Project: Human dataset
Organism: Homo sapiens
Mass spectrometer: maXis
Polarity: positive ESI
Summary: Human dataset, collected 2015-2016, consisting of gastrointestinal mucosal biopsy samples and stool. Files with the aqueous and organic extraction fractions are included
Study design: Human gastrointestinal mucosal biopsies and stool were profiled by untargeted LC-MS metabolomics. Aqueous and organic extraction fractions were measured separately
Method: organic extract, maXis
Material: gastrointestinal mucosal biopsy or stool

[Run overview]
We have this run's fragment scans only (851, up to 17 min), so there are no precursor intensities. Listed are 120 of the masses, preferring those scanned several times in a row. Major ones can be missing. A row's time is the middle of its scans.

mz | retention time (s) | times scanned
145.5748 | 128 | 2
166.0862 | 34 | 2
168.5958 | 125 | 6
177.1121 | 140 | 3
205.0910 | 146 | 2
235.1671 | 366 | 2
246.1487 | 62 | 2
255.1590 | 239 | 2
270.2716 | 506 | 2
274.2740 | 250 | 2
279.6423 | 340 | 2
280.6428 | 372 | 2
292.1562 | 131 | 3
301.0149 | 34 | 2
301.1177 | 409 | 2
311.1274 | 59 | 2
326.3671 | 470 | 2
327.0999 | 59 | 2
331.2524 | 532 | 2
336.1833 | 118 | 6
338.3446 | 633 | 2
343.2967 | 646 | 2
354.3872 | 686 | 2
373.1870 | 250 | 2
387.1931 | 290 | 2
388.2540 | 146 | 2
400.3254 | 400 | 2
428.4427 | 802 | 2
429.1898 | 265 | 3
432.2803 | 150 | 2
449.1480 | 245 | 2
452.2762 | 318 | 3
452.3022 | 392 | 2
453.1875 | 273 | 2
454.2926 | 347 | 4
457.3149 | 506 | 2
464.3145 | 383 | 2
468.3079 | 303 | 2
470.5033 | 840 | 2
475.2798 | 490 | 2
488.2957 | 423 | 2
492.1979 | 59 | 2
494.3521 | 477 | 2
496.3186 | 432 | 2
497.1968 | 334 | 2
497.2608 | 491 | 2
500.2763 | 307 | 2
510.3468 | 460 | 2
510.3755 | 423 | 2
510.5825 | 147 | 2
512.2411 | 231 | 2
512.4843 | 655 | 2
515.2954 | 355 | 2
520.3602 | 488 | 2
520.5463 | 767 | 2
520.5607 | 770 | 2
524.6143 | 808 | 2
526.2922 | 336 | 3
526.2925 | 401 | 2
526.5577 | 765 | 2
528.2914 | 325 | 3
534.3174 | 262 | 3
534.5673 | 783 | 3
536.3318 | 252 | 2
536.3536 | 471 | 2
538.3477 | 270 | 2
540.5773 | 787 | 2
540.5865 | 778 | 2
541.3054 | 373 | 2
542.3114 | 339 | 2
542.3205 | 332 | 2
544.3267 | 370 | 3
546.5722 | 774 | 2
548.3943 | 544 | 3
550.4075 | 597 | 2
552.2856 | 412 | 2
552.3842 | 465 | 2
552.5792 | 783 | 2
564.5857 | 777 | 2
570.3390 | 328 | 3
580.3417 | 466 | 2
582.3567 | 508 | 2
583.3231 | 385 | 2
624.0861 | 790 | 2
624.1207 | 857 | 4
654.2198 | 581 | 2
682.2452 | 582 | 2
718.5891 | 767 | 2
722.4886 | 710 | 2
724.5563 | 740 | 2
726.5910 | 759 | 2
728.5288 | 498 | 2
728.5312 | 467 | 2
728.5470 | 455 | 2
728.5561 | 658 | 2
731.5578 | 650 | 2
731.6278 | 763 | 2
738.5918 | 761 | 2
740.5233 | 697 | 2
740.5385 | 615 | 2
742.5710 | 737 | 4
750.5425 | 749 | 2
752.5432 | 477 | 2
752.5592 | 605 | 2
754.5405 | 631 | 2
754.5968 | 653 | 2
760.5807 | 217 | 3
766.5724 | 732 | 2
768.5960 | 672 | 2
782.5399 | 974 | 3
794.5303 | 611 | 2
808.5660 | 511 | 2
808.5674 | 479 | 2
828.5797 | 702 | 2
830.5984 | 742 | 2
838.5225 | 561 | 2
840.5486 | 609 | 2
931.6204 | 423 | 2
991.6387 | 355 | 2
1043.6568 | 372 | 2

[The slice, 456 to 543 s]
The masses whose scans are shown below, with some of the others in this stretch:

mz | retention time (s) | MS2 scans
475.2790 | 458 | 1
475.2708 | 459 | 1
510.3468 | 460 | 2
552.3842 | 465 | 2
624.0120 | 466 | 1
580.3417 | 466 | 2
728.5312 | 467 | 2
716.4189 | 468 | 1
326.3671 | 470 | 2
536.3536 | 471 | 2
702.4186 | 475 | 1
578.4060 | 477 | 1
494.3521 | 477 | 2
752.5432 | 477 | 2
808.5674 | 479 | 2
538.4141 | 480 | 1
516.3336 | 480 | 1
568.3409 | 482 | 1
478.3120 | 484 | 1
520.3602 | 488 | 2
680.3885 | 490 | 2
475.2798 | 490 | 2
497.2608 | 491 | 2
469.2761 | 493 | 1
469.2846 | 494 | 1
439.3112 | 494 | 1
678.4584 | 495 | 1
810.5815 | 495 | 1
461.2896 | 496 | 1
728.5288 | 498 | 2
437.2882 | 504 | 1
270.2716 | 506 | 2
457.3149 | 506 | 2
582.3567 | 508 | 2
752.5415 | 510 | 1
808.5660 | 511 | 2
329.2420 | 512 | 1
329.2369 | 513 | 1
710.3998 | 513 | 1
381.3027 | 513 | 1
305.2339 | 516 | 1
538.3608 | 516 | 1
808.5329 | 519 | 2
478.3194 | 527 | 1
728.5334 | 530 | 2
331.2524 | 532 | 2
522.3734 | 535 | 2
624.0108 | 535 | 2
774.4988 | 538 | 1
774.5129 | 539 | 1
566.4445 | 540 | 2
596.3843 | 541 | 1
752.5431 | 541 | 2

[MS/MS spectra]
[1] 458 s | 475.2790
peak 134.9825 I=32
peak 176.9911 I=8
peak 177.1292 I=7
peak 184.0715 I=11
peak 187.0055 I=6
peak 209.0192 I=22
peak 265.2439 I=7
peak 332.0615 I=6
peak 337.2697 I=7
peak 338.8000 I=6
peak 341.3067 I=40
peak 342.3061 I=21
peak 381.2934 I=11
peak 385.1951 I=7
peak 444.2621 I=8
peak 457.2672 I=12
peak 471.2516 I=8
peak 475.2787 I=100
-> Tentatively CCCCCCCCCCCCCCCCCC(=O)OCC(O)COP(=O)(O)OC or a related isomer (C22H45O7P, [M+Na]+).

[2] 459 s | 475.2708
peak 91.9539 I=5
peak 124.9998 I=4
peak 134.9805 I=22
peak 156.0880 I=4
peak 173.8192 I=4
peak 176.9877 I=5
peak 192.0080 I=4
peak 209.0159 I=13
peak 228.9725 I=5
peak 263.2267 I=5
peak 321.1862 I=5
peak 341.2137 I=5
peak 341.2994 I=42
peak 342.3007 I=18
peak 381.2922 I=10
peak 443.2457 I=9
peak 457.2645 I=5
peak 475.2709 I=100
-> Losses from the precursor: CH4O to 443.2457.

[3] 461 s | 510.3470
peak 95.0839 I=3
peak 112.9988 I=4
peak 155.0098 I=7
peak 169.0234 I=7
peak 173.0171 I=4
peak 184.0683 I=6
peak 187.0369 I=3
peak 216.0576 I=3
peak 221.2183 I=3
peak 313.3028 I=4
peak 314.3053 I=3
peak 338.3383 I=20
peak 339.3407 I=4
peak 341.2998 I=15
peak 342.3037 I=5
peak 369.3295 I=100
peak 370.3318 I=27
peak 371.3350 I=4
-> Losses from the precursor: C2H8NO4P to 369.3295. Low-mass fragments fit 169.0234 C6H5N2O4+.

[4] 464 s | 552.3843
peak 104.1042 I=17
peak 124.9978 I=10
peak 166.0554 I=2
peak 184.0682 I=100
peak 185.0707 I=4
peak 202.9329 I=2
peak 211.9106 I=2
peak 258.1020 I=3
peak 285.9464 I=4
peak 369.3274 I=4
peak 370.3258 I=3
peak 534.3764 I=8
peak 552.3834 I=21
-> Best ion formula, uncertain: C31H54NO7+. The call may need more than this one scan. Much of the strong signal is not assigned to this ion.

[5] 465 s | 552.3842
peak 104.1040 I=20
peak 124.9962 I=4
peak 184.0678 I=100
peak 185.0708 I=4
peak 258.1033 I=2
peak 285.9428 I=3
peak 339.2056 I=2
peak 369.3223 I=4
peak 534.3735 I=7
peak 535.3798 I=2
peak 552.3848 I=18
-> Best ion formula, uncertain: C31H54NO7+. The call may need more than this one scan. Much of the strong signal is not assigned to this ion.

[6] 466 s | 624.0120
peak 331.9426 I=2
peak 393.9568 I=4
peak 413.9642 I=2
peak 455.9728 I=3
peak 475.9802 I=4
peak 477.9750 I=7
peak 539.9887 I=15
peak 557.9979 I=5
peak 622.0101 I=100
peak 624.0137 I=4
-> Likely inorganic or metal-containing ion. Estimated probability 0.80.

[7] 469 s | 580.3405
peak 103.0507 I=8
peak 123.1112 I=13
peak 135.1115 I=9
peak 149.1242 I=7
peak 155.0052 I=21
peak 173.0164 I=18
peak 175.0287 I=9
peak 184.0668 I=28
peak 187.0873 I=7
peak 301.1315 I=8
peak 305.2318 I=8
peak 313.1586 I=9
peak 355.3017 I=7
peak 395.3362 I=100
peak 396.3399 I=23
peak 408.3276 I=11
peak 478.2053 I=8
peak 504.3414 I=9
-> Low-mass fragments fit 135.1115 C5H15N2O2+.

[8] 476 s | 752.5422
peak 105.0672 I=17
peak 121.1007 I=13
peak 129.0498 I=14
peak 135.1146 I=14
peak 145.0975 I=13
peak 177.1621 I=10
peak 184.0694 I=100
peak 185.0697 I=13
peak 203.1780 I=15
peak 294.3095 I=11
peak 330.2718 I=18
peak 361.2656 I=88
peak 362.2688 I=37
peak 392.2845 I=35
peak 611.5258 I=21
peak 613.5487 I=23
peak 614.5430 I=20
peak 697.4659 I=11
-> Losses from the precursor: C2H8NO4P to 611.5258.

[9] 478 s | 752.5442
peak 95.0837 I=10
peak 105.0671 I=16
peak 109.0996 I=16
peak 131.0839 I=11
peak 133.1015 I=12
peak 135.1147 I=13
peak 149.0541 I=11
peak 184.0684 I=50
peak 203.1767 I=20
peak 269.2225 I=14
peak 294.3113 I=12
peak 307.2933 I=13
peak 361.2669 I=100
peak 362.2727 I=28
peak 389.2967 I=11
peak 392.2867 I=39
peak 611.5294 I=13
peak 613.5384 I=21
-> Losses from the precursor: C2H8NO4P to 611.5294. Low-mass fragments fit 133.1015 C10H13+.

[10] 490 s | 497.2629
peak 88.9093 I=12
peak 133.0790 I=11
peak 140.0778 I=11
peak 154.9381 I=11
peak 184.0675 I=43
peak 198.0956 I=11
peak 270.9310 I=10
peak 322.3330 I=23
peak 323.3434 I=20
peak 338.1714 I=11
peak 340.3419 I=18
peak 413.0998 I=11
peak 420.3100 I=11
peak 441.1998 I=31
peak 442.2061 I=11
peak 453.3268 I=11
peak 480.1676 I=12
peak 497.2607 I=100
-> Best ion formula, uncertain: C24H43NaO7P+. This ion alone may not settle the call. Much of the strong signal is not assigned to this ion.

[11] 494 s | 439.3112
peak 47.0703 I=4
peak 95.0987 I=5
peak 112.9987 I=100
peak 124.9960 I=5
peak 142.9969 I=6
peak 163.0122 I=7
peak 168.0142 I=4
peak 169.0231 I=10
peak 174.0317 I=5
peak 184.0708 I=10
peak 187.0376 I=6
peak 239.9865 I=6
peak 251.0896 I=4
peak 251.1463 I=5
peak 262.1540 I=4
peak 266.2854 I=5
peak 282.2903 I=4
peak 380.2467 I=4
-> Low-mass fragments fit 169.0231 C6H5N2O4+, 142.9969 C5H3O5+.

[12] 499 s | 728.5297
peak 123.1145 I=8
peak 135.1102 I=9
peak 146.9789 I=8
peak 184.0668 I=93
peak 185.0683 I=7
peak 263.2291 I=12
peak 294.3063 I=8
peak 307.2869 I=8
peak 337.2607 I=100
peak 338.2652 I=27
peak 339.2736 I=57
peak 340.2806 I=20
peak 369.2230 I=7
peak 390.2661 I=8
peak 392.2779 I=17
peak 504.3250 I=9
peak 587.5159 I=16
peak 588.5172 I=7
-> Losses from the precursor: C2H8NO4P to 587.5159.

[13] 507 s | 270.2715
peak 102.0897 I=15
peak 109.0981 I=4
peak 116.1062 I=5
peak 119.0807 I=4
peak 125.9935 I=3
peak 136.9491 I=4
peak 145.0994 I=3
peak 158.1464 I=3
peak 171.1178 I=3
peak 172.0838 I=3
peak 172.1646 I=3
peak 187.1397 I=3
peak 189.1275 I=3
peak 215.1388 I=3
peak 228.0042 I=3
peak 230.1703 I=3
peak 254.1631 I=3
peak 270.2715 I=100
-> No annotation.

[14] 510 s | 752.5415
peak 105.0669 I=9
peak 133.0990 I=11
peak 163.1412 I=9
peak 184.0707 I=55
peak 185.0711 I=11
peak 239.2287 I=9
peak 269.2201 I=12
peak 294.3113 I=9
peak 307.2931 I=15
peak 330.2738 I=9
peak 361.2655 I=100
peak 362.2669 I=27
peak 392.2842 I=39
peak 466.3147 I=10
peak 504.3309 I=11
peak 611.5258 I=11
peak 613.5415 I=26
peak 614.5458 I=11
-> Losses from the precursor: C2H8NO4P to 611.5258.

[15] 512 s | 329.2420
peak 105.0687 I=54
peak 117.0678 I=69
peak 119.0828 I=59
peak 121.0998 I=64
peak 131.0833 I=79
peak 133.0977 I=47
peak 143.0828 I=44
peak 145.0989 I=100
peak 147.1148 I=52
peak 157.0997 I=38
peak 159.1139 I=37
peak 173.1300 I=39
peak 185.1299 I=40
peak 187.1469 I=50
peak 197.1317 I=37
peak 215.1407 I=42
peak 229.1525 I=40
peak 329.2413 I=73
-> Tentative formulas, best first: C20H34NaO2+ 0.19.

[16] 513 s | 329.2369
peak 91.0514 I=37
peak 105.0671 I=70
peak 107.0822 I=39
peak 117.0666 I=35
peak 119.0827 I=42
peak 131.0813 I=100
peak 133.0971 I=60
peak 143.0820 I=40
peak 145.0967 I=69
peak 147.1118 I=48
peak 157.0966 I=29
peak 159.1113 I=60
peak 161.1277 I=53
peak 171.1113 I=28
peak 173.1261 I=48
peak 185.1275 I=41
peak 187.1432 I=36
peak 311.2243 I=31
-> Not annotated.

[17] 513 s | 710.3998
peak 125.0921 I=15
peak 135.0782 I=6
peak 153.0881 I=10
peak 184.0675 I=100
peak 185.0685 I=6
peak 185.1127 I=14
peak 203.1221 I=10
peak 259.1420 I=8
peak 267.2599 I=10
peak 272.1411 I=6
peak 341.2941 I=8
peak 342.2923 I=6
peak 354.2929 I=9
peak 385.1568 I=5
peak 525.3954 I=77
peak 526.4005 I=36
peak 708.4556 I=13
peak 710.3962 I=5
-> phosphatidylserine; PS 31:6; C37H60NO10P; [M+H]+. Only the total of carbons and double bonds is known.

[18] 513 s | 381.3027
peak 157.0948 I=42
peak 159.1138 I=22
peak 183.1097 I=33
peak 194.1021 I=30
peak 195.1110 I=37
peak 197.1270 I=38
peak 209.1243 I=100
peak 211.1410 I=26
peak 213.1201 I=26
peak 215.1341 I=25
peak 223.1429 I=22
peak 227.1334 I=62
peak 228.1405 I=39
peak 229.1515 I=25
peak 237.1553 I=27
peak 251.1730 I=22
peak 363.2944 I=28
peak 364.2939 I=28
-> Losses from the precursor: H2O to 363.2944.

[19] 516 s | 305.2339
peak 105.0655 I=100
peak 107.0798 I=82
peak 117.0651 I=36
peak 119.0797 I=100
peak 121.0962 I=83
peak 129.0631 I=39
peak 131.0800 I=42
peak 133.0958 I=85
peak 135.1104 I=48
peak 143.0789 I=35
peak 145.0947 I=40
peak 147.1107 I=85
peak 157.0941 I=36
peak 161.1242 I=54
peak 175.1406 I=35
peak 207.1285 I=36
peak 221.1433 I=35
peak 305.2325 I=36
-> No confident match or formula.

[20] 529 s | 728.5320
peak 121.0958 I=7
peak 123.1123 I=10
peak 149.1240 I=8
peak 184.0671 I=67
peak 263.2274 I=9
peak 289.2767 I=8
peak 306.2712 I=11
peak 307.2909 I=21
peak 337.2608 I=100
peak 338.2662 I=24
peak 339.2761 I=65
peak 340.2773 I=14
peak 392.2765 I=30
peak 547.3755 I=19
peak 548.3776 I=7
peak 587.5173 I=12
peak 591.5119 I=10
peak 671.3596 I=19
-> Losses from the precursor: C2H8NO4P to 587.5173. Low-mass fragments fit 121.0958 C4H13N2O2+.

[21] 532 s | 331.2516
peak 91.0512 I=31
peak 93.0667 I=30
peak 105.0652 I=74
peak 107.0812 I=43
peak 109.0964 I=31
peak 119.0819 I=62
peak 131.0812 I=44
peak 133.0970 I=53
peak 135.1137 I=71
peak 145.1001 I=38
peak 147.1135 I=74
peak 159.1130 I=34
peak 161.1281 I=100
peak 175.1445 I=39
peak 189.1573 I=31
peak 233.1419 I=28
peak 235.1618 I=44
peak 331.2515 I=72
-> Low-mass fragments fit 105.0652 C3H9N2O2+.

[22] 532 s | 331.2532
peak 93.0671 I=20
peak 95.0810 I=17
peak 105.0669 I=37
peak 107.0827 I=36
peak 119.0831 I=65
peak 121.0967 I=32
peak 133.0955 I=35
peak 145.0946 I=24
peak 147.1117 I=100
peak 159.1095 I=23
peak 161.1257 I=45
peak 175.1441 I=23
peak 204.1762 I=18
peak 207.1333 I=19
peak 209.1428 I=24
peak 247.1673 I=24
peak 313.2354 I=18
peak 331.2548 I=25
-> No confident match or formula.

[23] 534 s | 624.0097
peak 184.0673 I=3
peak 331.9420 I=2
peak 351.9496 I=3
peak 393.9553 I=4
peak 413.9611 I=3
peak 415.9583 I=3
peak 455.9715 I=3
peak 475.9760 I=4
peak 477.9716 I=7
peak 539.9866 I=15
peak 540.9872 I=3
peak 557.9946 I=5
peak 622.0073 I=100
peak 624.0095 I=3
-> Likely inorganic or metal-containing ion. Estimated probability 0.80.

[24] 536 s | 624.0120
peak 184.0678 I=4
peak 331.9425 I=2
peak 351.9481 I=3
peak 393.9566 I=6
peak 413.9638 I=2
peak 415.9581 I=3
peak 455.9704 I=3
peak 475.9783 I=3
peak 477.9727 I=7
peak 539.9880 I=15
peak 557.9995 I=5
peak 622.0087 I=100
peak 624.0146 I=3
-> Likely inorganic or metal-containing ion. Estimated probability 0.80.

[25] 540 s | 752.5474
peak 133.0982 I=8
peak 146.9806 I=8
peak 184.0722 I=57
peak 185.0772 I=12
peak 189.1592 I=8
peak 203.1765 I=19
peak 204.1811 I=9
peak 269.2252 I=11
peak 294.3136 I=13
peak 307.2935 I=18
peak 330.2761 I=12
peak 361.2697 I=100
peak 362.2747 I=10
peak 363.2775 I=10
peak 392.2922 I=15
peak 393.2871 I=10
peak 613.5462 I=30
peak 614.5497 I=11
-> Best ion formula, uncertain: C41H80NNaO7P+. This ion alone may not settle the call. Estimated probability 0.75.
Assigned peaks: 146.9806 C2H5NaO4P+ | 294.3136 C20H40N+ | 361.2697 C21H38NaO3+

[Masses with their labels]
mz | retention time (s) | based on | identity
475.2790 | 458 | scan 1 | tentatively CCCCCCCCCCCCCCCCCC(=O)OCC(O)COP(=O)(O)OC or an isomer, C22H45O7P [M+Na]+
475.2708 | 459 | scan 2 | unknown
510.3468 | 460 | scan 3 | unknown
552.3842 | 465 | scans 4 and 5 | tentatively C31H54NO7+ (the spectrum may be mixed)
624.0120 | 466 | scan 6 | probably an inorganic or metal-containing ion
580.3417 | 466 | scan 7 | unknown
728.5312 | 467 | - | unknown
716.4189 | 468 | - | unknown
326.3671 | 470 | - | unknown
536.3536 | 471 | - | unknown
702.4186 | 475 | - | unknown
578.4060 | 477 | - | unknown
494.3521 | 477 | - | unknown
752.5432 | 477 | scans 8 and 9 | unknown
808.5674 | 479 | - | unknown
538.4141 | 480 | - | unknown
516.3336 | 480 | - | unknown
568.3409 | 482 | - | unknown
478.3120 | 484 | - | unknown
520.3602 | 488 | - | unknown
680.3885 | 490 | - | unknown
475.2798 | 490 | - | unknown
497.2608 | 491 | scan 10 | tentatively C24H43NaO7P+ (the spectrum may be mixed)
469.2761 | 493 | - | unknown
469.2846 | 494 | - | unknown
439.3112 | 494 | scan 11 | unknown
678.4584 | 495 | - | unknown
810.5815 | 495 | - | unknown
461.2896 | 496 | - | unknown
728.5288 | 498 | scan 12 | unknown
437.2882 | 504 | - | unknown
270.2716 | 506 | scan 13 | unknown
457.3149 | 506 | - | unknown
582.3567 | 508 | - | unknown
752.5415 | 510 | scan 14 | unknown
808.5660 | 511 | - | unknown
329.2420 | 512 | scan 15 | unknown
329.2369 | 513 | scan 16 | unknown
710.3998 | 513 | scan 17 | PS 31:6, C37H60NO10P [M+H]+
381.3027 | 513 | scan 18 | unknown
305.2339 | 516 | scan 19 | unknown
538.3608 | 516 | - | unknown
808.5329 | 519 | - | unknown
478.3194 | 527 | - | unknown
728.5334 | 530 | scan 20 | unknown
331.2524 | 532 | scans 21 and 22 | unknown
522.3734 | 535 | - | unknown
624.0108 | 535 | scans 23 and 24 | probably an inorganic or metal-containing ion
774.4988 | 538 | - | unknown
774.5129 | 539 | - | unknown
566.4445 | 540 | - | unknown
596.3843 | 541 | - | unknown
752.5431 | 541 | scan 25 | tentatively C41H80NNaO7P+